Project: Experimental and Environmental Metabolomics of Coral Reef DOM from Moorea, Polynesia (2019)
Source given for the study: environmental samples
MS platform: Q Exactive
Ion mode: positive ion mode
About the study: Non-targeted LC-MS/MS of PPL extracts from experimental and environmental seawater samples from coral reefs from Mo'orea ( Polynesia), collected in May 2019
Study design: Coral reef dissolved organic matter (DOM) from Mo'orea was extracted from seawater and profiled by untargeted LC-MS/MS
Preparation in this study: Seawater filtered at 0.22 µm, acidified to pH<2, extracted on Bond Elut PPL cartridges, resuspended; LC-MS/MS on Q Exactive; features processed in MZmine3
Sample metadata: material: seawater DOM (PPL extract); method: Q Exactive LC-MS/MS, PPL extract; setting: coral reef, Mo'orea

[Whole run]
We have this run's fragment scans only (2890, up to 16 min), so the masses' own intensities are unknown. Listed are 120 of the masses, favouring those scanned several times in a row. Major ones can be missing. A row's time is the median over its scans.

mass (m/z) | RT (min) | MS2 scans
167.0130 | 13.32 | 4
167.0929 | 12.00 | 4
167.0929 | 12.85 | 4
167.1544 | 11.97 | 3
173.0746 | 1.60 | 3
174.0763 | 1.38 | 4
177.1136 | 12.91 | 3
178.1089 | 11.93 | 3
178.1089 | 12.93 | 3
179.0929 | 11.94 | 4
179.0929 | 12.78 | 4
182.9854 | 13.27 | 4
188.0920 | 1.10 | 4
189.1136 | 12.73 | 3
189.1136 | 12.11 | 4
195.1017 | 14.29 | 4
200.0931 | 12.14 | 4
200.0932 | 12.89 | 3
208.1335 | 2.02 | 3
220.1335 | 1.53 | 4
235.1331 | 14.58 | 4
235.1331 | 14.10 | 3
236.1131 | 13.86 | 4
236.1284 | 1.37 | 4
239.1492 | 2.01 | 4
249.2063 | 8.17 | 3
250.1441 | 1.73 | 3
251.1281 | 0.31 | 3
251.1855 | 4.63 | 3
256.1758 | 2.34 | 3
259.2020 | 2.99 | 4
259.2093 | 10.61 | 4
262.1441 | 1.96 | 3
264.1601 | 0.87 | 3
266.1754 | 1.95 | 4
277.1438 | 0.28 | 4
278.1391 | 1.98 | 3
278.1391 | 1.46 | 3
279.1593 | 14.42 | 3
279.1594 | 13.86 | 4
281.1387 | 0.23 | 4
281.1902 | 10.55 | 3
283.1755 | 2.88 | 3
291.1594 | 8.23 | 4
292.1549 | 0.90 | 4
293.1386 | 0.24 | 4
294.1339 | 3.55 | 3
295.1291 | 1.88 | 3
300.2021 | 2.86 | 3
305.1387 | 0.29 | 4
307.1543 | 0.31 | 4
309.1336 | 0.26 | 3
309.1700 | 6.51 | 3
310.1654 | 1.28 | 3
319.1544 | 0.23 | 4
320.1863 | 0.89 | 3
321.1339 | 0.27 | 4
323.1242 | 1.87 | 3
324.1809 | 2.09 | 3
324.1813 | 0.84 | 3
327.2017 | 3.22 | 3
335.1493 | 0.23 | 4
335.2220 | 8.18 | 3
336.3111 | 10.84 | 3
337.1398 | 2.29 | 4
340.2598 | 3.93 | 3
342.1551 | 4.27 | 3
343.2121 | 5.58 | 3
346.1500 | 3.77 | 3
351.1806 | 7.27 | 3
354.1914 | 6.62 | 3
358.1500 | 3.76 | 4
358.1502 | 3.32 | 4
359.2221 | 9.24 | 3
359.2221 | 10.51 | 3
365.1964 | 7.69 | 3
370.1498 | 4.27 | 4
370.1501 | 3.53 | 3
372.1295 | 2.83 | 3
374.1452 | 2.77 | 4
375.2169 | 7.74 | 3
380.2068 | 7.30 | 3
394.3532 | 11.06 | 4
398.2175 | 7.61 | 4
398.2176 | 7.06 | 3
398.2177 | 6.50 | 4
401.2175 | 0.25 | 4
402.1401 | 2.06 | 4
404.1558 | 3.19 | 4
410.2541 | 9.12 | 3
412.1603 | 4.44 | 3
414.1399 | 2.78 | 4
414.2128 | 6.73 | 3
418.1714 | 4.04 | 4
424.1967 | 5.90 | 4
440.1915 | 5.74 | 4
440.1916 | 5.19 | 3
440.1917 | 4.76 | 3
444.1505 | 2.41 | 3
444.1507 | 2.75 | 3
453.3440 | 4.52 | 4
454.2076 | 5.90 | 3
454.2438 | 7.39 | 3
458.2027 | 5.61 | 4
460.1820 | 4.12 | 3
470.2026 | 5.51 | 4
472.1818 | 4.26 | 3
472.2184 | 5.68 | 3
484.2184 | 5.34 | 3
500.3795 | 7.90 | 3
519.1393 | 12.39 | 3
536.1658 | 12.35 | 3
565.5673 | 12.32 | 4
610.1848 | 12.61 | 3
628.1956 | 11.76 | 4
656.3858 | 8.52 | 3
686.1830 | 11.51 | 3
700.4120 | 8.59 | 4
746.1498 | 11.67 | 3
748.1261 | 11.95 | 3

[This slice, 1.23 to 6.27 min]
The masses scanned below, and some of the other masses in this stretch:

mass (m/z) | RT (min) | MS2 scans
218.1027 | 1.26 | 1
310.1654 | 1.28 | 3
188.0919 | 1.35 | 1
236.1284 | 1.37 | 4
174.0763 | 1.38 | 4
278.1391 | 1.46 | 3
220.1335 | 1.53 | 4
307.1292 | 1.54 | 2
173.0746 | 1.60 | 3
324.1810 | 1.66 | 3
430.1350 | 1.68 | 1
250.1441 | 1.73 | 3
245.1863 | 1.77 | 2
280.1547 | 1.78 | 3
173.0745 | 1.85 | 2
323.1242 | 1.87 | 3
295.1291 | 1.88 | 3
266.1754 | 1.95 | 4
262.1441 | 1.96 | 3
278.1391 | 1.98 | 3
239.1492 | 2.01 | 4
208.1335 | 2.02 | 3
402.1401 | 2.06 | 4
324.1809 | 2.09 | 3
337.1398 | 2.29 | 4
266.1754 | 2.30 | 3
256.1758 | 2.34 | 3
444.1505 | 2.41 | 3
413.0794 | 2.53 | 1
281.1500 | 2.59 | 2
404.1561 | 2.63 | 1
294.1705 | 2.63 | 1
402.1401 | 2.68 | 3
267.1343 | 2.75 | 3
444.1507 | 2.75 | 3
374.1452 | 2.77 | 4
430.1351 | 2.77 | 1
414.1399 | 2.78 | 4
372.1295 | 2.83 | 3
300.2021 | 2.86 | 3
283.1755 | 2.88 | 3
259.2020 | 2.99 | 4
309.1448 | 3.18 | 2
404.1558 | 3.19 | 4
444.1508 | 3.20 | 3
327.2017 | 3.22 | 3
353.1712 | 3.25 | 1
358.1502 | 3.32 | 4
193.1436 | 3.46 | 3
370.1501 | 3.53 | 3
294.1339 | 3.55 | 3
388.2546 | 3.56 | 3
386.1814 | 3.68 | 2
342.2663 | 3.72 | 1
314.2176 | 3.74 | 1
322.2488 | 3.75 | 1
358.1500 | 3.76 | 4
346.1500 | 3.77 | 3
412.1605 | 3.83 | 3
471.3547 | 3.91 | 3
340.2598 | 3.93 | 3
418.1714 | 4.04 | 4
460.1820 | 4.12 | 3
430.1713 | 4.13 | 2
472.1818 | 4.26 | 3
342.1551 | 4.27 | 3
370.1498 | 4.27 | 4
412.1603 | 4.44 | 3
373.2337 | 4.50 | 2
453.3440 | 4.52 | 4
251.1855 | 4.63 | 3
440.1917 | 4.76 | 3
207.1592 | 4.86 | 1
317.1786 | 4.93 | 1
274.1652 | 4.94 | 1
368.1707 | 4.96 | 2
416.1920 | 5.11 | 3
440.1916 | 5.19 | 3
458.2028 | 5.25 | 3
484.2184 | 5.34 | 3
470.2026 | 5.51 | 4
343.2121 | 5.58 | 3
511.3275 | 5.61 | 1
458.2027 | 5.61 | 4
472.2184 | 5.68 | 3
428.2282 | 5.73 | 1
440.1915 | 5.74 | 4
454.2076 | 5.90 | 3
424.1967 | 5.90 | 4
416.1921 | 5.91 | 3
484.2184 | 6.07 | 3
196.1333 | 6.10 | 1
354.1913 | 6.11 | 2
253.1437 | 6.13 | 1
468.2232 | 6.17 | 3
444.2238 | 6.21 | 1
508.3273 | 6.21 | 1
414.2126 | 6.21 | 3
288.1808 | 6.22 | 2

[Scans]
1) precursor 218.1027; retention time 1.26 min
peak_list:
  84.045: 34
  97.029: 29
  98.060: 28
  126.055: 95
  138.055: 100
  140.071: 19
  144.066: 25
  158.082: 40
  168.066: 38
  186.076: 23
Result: Ion formula C9H16NO5+; adduct and structure open.
Fragment ions:
- 84.045 C4H6NO+
- 97.029 C5H5O2+
- 98.060 C5H8NO+
- 126.055 C6H8NO2+ (loss of C3H8O3)
- 138.055 C7H8NO2+
- 140.071 C7H10NO2+ (loss of C2H6O3)
- 144.066 C6H10NO3+ (loss of C3H6O2)
- 158.082 C7H12NO3+ (loss of C2H4O2)
- 168.066 C8H10NO3+
- 186.076 C8H12NO4+ (loss of CH4O)

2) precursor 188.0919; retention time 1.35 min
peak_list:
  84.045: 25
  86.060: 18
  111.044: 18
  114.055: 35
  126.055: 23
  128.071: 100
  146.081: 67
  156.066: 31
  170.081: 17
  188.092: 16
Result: Ion formula C8H14NO4+; adduct and structure open. Class: Organooxygen compounds.
Fragment ions:
- 84.045 C4H6NO+
- 86.060 C4H8NO+
- 111.044 C6H7O2+ (loss of C2H7NO2)
- 114.055 C5H8NO2+ (loss of C3H6O2)
- 126.055 C6H8NO2+ (loss of C2H6O2)
- 128.071 C6H10NO2+ (loss of C2H4O2)
- 146.081 C6H12NO3+ (loss of C2H2O)
- 156.066 C7H10NO3+ (loss of CH4O)
- 170.081 C8H12NO3+ (loss of H2O)
- 188.092 C8H14NO4+ precursor

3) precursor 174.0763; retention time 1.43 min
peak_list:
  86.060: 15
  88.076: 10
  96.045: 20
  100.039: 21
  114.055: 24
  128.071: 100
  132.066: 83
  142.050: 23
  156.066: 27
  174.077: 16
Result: Likely formula C7H11NO4 ([M+H]+, ion C7H12NO4+). Class: Carboxylic acids and derivatives.
Fragment ions:
- 86.060 C4H8NO+ (loss of C3H4O3)
- 88.076 C4H10NO+ (loss of C3H2O3)
- 96.045 C5H6NO+ (loss of C2H6O3)
- 100.039 C4H6NO2+ (loss of C3H6O2)
- 114.055 C5H8NO2+ (loss of C2H4O2)
- 128.071 C6H10NO2+ (loss of CH2O2)
- 132.066 C5H10NO3+ (loss of C2H2O)
- 142.050 C6H8NO3+ (loss of CH4O)
- 156.066 C7H10NO3+ (loss of H2O)
- 174.077 C7H12NO4+ precursor

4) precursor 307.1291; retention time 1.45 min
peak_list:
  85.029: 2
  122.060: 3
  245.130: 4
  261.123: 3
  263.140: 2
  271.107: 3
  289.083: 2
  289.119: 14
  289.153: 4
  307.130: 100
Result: Ion formula C15H19N2O5+; adduct and structure open.
Fragment ions:
- 85.029 C4H5O2+
- 122.060 C7H8NO+
- 245.130 C14H17N2O2+ (loss of CH2O3)
- 261.123 C14H17N2O3+ (loss of CH2O2)
- 263.140 C14H19N2O3+ (loss of CO2)
- 271.107 C15H15N2O3+ (loss of 2 H2O)
- 289.119 C15H17N2O4+ (loss of H2O)
- 307.130 C15H19N2O5+ precursor

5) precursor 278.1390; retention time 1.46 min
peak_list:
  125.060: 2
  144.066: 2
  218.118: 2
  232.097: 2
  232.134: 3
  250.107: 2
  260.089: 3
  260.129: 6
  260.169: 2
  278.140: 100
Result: Ion formula C15H20NO4+; adduct and structure open.
Fragment ions:
- 125.060 C7H9O2+
- 144.066 C6H10NO3+
- 218.118 C13H16NO2+ (loss of C2H4O2)
- 232.097 C13H14NO3+ (loss of C2H6O)
- 232.134 C14H18NO2+ (loss of CH2O2)
- 250.107 C13H16NO4+ (loss of C2H4)
- 260.129 C15H18NO3+ (loss of H2O)
- 278.140 C15H20NO4+ precursor

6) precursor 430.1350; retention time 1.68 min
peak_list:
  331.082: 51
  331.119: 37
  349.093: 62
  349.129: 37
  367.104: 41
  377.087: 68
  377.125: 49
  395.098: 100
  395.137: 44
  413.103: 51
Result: Likely formula C18H20O11 ([M+NH4]+, ion C18H24NO11+).
Fragment ions:
- 331.082 C17H15O7+
- 349.093 C17H17O8+
- 377.087 C18H17O9+ (loss of 2 H2O + NH3)
- 395.098 C18H19O10+ (loss of H2O + NH3)

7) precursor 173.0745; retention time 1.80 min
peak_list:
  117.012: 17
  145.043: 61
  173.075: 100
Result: Likely formula C7H12N2OS ([M+H]+, ion C7H13N2OS+).
Fragment ions:
- 117.012 C3H5N2OS+ (loss of C4H8)
- 145.043 C5H9N2OS+ (loss of C2H4)
- 173.075 C7H13N2OS+ precursor

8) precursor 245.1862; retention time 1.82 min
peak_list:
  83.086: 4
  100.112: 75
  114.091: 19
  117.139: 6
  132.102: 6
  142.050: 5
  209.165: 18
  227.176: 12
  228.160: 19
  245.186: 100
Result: Likely formula C12H24N2O3 ([M+H]+, ion C12H25N2O3+).
Fragment ions:
- 83.086 C6H11+
- 100.112 C6H14N+
- 114.091 C6H12NO+
- 117.139 C6H17N2+
- 132.102 C6H14NO2+
- 209.165 C12H21N2O+ (loss of 2 H2O)
- 227.176 C12H23N2O2+ (loss of H2O)
- 228.160 C12H22NO3+ (loss of NH3)
- 245.186 C12H25N2O3+ precursor
Candidates for C12H24N2O3 [M+H]+, with the chance of each:
- 6-(6-aminohexylamino)-6-oxohexanoic acid, NCCCCCCNC(=O)CCCCC(=O)O (in silico) 0.09
- N-(6-aminohexanoyl)-6-aminohexanoic acid, NCCCCCC(=O)NCCCCCC(=O)O 0.04
- something else 0.87

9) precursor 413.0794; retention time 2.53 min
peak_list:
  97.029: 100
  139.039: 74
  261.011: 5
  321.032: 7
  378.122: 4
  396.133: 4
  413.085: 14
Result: Ranked ion formulas (unconfirmed): C11H17N4O13+, score 0.23; C21H18O7P+, score 0.17. Low-mass fragments fit 139.039 C7H7O3+, 97.029 C5H5O2+.

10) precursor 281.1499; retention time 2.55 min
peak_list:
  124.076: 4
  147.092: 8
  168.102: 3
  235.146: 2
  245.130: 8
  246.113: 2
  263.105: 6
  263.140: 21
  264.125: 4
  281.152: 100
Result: Mass differences fit H2O to 263.140, 2 H2O to 245.130. Low-mass fragments fit 147.092 C9H11N2+, 124.076 C7H10NO+.

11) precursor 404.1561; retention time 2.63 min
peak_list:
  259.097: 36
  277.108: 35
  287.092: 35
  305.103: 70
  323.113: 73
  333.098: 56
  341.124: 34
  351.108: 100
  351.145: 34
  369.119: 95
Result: Ranked ion formulas (unconfirmed): C17H26NO10+, score 0.71. If C17H26NO10+: fragment formulas: 369.119 C17H21O9+, 351.108 C17H19O8+, 341.124 C16H21O8+, 333.098 C17H17O7+, 323.113 C16H19O7+, 305.103 C16H17O6+, 287.092 C16H15O5+, 277.108 C15H17O5+, 259.097 C15H15O4+. Mass differences fit H2O + NH3 to 369.119.

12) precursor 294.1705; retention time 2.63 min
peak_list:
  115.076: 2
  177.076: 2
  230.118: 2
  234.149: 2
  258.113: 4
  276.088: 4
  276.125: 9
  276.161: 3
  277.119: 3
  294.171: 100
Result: Ion formula probably C16H24NO4+.

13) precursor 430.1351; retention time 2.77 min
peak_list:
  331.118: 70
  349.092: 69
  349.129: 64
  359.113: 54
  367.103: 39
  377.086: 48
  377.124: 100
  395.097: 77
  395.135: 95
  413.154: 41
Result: Ion formula C18H24NO11+; adduct and structure open.
Fragment ions:
- 349.092 C17H17O8+
- 367.103 C17H19O9+ (loss of CH5NO2)
- 395.097 C18H19O10+ (loss of H2O + NH3)

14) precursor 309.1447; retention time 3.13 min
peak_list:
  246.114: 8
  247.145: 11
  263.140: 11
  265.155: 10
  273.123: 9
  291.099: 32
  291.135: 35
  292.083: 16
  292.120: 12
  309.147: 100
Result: Ion formula C15H21N2O5+; adduct and structure open. A better scan would help confirm this.
Fragment ions:
- 247.145 C14H19N2O2+ (loss of CH2O3)
- 263.140 C14H19N2O3+ (loss of CH2O2)
- 265.155 C14H21N2O3+ (loss of CO2)
- 273.123 C15H17N2O3+ (loss of 2 H2O)
- 291.135 C15H19N2O4+ (loss of H2O)
- 309.147 C15H21N2O5+ precursor

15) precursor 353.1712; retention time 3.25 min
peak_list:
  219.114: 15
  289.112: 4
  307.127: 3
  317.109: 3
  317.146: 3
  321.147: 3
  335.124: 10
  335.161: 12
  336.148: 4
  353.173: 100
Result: Ion formula probably C17H25N2O6+. A better scan would help confirm this.
Fragment ions:
- 219.114 C12H15N2O2+
- 335.161 C17H23N2O5+ (loss of H2O)
- 353.173 C17H25N2O6+ precursor

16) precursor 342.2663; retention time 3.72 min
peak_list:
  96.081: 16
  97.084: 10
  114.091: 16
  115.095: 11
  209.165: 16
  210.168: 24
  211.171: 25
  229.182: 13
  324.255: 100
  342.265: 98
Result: Mass differences fit H2O to 324.255. Low-mass fragments fit 114.091 C6H12NO+, 96.081 C6H10N+.

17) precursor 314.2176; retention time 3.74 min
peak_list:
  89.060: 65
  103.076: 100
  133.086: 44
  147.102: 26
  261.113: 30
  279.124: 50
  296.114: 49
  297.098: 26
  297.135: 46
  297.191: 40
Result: [M+NH4]+ of C13H28O7; best candidate, uncertain: hexaethylene glycol monomethyl ether, COCCOCCOCCOCCOCCOCCO. Much of the strong signal is not assigned to this ion.

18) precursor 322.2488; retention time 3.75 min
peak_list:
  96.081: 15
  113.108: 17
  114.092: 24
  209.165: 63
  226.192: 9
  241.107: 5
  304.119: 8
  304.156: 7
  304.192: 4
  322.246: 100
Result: Ranked ion formulas (unconfirmed): C18H32N3O2+, score 0.27. Low-mass fragments fit 114.092 C6H12NO+, 113.108 C6H13N2+, 96.081 C6H10N+.

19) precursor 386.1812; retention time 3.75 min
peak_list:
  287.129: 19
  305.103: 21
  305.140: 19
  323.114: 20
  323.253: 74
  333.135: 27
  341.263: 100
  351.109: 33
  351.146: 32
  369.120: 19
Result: Likely formula C18H24O8 ([M+NH4]+, ion C18H28NO8+). Much of the strong signal is not assigned to this ion.

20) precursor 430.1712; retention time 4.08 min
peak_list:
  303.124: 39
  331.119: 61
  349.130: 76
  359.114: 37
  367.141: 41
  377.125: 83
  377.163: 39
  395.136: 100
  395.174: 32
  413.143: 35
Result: Likely formula C19H24O10 ([M+NH4]+, ion C19H28NO10+).

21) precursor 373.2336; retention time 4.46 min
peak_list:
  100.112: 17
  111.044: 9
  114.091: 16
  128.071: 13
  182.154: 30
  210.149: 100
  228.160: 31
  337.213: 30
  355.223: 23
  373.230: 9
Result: Tentatively O=C(O)CCCCC(=O)NCCCCCCNC(=O)CCCCC(=O)O or a related isomer (C18H32N2O6, [M+H]+). Class: Carboxylic acids and derivatives.
Fragment ions:
- 100.112 C6H14N+
- 111.044 C6H7O2+
- 114.091 C6H12NO+
- 128.071 C6H10NO2+
- 182.154 C11H20NO+
- 210.149 C12H20NO2+
- 228.160 C12H22NO3+
- 337.213 C18H29N2O4+ (loss of 2 H2O)
- 355.223 C18H31N2O5+ (loss of H2O)
- 373.230 C18H33N2O6+ precursor
Candidates for C18H32N2O6 [M+H]+, with the chance of each:
- O=C(O)CCCCC(=O)NCCCCCCNC(=O)CCCCC(=O)O 0.25
- something else 0.75

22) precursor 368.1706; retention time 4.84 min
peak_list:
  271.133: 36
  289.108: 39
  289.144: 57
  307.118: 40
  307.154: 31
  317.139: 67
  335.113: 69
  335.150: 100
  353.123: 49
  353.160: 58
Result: Ion formula probably C18H26NO7+.
Fragment ions:
- 271.133 C17H19O3+
- 289.108 C16H17O5+
- 289.144 C17H21O4+ (loss of CH5NO3)
- 307.118 C16H19O6+ (loss of C2H7NO)
- 307.154 C17H23O5+ (loss of CH3NO2)

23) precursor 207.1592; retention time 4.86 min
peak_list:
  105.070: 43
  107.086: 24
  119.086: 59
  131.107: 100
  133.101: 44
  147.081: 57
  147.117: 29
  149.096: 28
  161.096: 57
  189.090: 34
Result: Likely formula C10H22O4 ([M+H]+, ion C10H23O4+).

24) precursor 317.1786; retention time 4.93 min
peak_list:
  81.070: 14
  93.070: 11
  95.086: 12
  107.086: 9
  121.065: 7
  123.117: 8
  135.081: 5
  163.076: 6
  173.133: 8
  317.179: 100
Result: Ranked ion formulas (unconfirmed): C16H29O4S+, score 0.51. If right, neutral C16H28O4S, [M+H]+. If C16H29O4S+: assigned product ions: 173.133 C13H17+, 163.076 C10H11O2+, 135.081 C9H11O+, 123.117 C9H15+, 121.065 C8H9O+, 107.086 C8H11+, 95.086 C7H11+, 93.070 C7H9+, 81.070 C6H9+.

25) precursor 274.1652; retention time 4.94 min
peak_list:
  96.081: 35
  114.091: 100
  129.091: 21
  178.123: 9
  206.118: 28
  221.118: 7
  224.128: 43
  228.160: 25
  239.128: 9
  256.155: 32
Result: [M+H]+ of C13H23NO5; best candidate, uncertain: 6-[(6-methoxy-6-oxohexyl)amino]-6-oxohexanoic acid, COC(=O)CCCCCNC(=O)CCCCC(=O)O.
Fragment ions:
- 96.081 C6H10N+
- 114.091 C6H12NO+
- 129.091 C7H13O2+
- 178.123 C11H16NO+
- 206.118 C12H16NO2+
- 221.118 C13H17O3+ (loss of 2 H2O + NH3)
- 224.128 C12H18NO3+
- 228.160 C12H22NO3+ (loss of CH2O2)
- 239.128 C13H19O4+ (loss of H2O + NH3)
- 256.155 C13H22NO4+ (loss of H2O)
Candidates for C13H23NO5 [M+H]+, with the chance of each:
- 6-[(6-methoxy-6-oxohexyl)amino]-6-oxohexanoic acid, COC(=O)CCCCCNC(=O)CCCCC(=O)O 0.65
- something else 0.35

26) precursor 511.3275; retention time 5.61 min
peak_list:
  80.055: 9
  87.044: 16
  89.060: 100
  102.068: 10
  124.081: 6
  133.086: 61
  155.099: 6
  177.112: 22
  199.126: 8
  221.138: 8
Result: Ranked ion formulas (unconfirmed): C28H47O8+, score 0.61. If right, neutral C28H46O8, [M+H]+. Low-mass fragments fit 133.086 C6H13O3+, 89.060 C4H9O2+, 87.044 C4H7O2+. Often a marker: 133.086 (polyethylene glycol unit), 89.060 (polyethylene glycol unit); isomers are possible.

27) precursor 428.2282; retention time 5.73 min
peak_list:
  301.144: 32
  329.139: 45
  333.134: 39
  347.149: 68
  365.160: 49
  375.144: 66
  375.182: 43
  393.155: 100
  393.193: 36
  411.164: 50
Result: Likely formula C21H30O8 ([M+NH4]+, ion C21H34NO8+).
Fragment ions:
- 301.144 C18H21O4+
- 329.139 C19H21O5+
- 333.134 C18H21O6+
- 347.149 C19H23O6+
- 365.160 C19H25O7+
- 375.182 C21H27O6+ (loss of 2 H2O + NH3)

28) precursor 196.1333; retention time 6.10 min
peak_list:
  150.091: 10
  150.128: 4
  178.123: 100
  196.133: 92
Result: Ion formula C11H18NO2+; adduct and structure open.
Fragment ions:
- 150.091 C9H12NO+ (loss of C2H6O)
- 178.123 C11H16NO+ (loss of H2O)
- 196.133 C11H18NO2+ precursor

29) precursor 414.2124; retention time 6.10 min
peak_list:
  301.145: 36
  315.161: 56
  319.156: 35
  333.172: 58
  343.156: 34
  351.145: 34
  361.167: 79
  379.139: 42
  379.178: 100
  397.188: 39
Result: Ion formula C20H32NO8+; adduct and structure open.

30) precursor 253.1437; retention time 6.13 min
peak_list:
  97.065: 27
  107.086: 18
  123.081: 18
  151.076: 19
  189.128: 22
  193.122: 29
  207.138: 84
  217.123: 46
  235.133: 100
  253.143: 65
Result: Likely formula C14H20O4 ([M+H]+, ion C14H21O4+).
Fragment ions:
- 97.065 C6H9O+
- 107.086 C8H11+
- 123.081 C8H11O+
- 151.076 C9H11O2+
- 189.128 C13H17O+ (loss of CH2O2 + H2O)
- 193.122 C12H17O2+ (loss of C2H4O2)
- 207.138 C13H19O2+ (loss of CH2O2)
- 217.123 C14H17O2+ (loss of 2 H2O)
- 235.133 C14H19O3+ (loss of H2O)
- 253.143 C14H21O4+ precursor

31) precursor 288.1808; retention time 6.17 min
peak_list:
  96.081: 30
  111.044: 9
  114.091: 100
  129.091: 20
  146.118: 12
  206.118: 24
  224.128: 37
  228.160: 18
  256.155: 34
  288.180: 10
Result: Ion formula C14H26NO5+; adduct and structure open.
Fragment ions:
- 96.081 C6H10N+
- 111.044 C6H7O2+
- 114.091 C6H12NO+
- 129.091 C7H13O2+
- 146.118 C7H16NO2+
- 206.118 C12H16NO2+
- 224.128 C12H18NO3+
- 228.160 C12H22NO3+ (loss of C2H4O2)
- 256.155 C13H22NO4+ (loss of CH4O)
- 288.180 C14H26NO5+ precursor

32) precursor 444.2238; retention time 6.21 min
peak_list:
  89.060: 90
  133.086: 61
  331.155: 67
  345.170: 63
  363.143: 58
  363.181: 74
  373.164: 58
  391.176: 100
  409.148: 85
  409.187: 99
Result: Likely formula C21H30O9 ([M+NH4]+, ion C21H34NO9+).
Fragment ions:
- 89.060 C4H9O2+
- 133.086 C6H13O3+
- 331.155 C19H23O5+
- 345.170 C20H25O5+
- 363.143 C19H23O7+
- 363.181 C20H27O6+
- 373.164 C21H25O6+
- 391.176 C21H27O7+ (loss of 2 H2O + NH3)
- 409.187 C21H29O8+ (loss of H2O + NH3)

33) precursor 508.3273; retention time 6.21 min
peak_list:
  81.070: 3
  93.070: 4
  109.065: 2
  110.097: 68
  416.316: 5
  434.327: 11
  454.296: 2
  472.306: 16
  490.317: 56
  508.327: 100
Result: Ion formula C28H46NO7+; adduct and structure open.
Fragment ions:
- 81.070 C6H9+
- 93.070 C7H9+
- 110.097 C7H12N+
- 416.316 C26H42NO3+ (loss of C2H4O4)
- 434.327 C26H44NO4+ (loss of C2H2O3)
- 472.306 C28H42NO5+ (loss of 2 H2O)
- 490.317 C28H44NO6+ (loss of H2O)
- 508.327 C28H46NO7+ precursor

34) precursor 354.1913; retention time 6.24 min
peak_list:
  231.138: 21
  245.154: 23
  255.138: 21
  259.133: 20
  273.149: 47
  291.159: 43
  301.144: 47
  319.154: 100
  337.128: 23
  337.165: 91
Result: Ion formula C18H28NO6+; adduct and structure open.
Fragment ions:
- 231.138 C15H19O2+
- 245.154 C16H21O2+
- 255.138 C17H19O2+
- 259.133 C16H19O3+
- 273.149 C17H21O3+
- 291.159 C17H23O4+ (loss of CH5NO2)
- 301.144 C18H21O4+ (loss of 2 H2O + NH3)
- 319.154 C18H23O5+ (loss of H2O + NH3)
- 337.165 C18H25O6+ (loss of NH3)

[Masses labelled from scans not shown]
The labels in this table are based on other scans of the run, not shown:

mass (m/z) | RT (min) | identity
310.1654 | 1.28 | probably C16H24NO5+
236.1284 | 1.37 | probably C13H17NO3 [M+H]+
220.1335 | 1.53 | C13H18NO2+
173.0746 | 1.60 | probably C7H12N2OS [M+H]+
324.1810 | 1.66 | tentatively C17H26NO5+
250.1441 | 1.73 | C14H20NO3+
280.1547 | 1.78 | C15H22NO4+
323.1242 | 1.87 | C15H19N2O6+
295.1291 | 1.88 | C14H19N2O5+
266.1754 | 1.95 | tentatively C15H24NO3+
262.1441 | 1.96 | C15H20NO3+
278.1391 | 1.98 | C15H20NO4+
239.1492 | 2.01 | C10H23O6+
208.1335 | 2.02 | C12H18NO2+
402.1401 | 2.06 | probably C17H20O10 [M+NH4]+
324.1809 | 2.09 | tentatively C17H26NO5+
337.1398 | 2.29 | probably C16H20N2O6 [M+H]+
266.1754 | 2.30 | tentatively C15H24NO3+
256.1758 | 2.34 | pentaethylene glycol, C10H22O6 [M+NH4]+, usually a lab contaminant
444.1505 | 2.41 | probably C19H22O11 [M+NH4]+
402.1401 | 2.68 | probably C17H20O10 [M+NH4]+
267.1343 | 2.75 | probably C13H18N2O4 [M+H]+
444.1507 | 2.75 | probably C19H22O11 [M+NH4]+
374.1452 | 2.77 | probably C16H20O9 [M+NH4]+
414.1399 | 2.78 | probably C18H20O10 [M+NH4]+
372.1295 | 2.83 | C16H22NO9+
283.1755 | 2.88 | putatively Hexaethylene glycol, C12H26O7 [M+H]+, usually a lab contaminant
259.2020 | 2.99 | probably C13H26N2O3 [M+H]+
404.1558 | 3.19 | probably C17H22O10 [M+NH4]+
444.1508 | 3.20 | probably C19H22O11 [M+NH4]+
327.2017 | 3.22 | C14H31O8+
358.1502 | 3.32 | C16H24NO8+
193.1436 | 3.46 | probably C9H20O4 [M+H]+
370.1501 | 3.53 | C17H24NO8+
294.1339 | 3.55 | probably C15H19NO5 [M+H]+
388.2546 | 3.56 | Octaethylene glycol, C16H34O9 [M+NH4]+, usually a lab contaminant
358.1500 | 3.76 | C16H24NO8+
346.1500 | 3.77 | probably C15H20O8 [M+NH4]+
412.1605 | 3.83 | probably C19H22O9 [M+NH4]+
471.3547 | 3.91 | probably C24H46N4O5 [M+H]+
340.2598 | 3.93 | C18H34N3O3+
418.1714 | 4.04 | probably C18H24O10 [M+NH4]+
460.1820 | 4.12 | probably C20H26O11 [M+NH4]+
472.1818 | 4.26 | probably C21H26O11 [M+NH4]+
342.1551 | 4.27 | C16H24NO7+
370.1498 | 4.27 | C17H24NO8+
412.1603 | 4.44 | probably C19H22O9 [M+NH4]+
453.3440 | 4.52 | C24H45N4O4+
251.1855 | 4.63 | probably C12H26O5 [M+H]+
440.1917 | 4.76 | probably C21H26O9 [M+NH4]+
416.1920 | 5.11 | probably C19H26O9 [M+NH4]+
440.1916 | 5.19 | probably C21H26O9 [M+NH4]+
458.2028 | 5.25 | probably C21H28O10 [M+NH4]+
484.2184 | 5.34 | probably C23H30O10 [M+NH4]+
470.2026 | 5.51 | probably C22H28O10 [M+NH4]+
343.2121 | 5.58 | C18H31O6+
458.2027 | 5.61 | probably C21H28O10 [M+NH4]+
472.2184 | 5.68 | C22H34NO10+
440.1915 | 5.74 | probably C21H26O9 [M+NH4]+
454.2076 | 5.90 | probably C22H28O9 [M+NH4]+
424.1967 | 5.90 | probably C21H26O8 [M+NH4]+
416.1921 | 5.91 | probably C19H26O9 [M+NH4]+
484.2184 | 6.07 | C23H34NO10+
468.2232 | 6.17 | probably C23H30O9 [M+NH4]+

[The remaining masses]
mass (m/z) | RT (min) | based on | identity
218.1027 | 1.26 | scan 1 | C9H16NO5+
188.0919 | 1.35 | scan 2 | C8H14NO4+
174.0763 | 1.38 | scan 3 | probably C7H11NO4 [M+H]+
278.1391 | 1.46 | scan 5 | C15H20NO4+
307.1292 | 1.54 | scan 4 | C15H19N2O5+
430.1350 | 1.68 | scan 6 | probably C18H20O11 [M+NH4]+
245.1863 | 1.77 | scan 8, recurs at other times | probably C12H24N2O3 [M+H]+ (perhaps background, or a peak's tail)
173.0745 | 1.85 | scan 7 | probably C7H12N2OS [M+H]+
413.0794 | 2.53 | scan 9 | no label
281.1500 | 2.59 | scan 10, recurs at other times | no label (perhaps background, or a peak's tail)
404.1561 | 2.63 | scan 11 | no label
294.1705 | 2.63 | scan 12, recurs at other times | tentatively C16H24NO4+ (perhaps background, or a peak's tail)
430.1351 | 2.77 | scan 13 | C18H24NO11+
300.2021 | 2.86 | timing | probably [M+NH4]+ of the molecule that gives 283.1755 (putatively Hexaethylene glycol), usually a lab contaminant
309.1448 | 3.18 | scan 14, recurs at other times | probably C15H21N2O5+ (perhaps background, or a peak's tail)
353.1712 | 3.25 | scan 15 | tentatively C17H25N2O6+
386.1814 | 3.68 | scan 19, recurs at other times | probably C18H24O8 [M+NH4]+ (the spectrum may be mixed) (perhaps background, or a peak's tail)
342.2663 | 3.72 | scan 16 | no label
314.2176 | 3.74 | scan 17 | tentatively hexaethylene glycol monomethyl ether, C13H28O7 [M+NH4]+ (the spectrum may be mixed), usually a lab contaminant
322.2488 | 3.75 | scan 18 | no label
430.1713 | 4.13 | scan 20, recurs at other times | probably C19H24O10 [M+NH4]+ (perhaps background, or a peak's tail)
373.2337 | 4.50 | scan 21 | tentatively O=C(O)CCCCC(=O)NCCCCCCNC(=O)CCCCC(=O)O or an isomer, C18H32N2O6 [M+H]+, usually a lab contaminant
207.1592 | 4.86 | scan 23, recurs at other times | probably C10H22O4 [M+H]+ (perhaps background, or a peak's tail)
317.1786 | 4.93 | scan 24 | no label
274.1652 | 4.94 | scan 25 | tentatively 6-[(6-methoxy-6-oxohexyl)amino]-6-oxohexanoic acid, C13H23NO5 [M+H]+, usually a lab contaminant
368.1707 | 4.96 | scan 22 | tentatively C18H26NO7+
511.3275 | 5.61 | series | likely a PEG-type polymer or detergent, one of a series with steps of C2H4O
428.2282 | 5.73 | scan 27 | probably C21H30O8 [M+NH4]+
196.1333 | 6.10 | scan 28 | C11H18NO2+
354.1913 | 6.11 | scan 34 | C18H28NO6+
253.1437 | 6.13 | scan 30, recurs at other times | probably C14H20O4 [M+H]+ (perhaps background, or a peak's tail)
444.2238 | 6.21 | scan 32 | probably C21H30O9 [M+NH4]+
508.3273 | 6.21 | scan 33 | C28H46NO7+
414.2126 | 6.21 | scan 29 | probably C20H32NO8+
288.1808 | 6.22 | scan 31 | C14H26NO5+

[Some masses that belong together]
- At 2.88 min, 2 masses probably come from one molecule, putatively Hexaethylene glycol (C12H26O7), usually a lab contaminant: 283.1755 [M+H]+ and 300.2021 [M+NH4]+.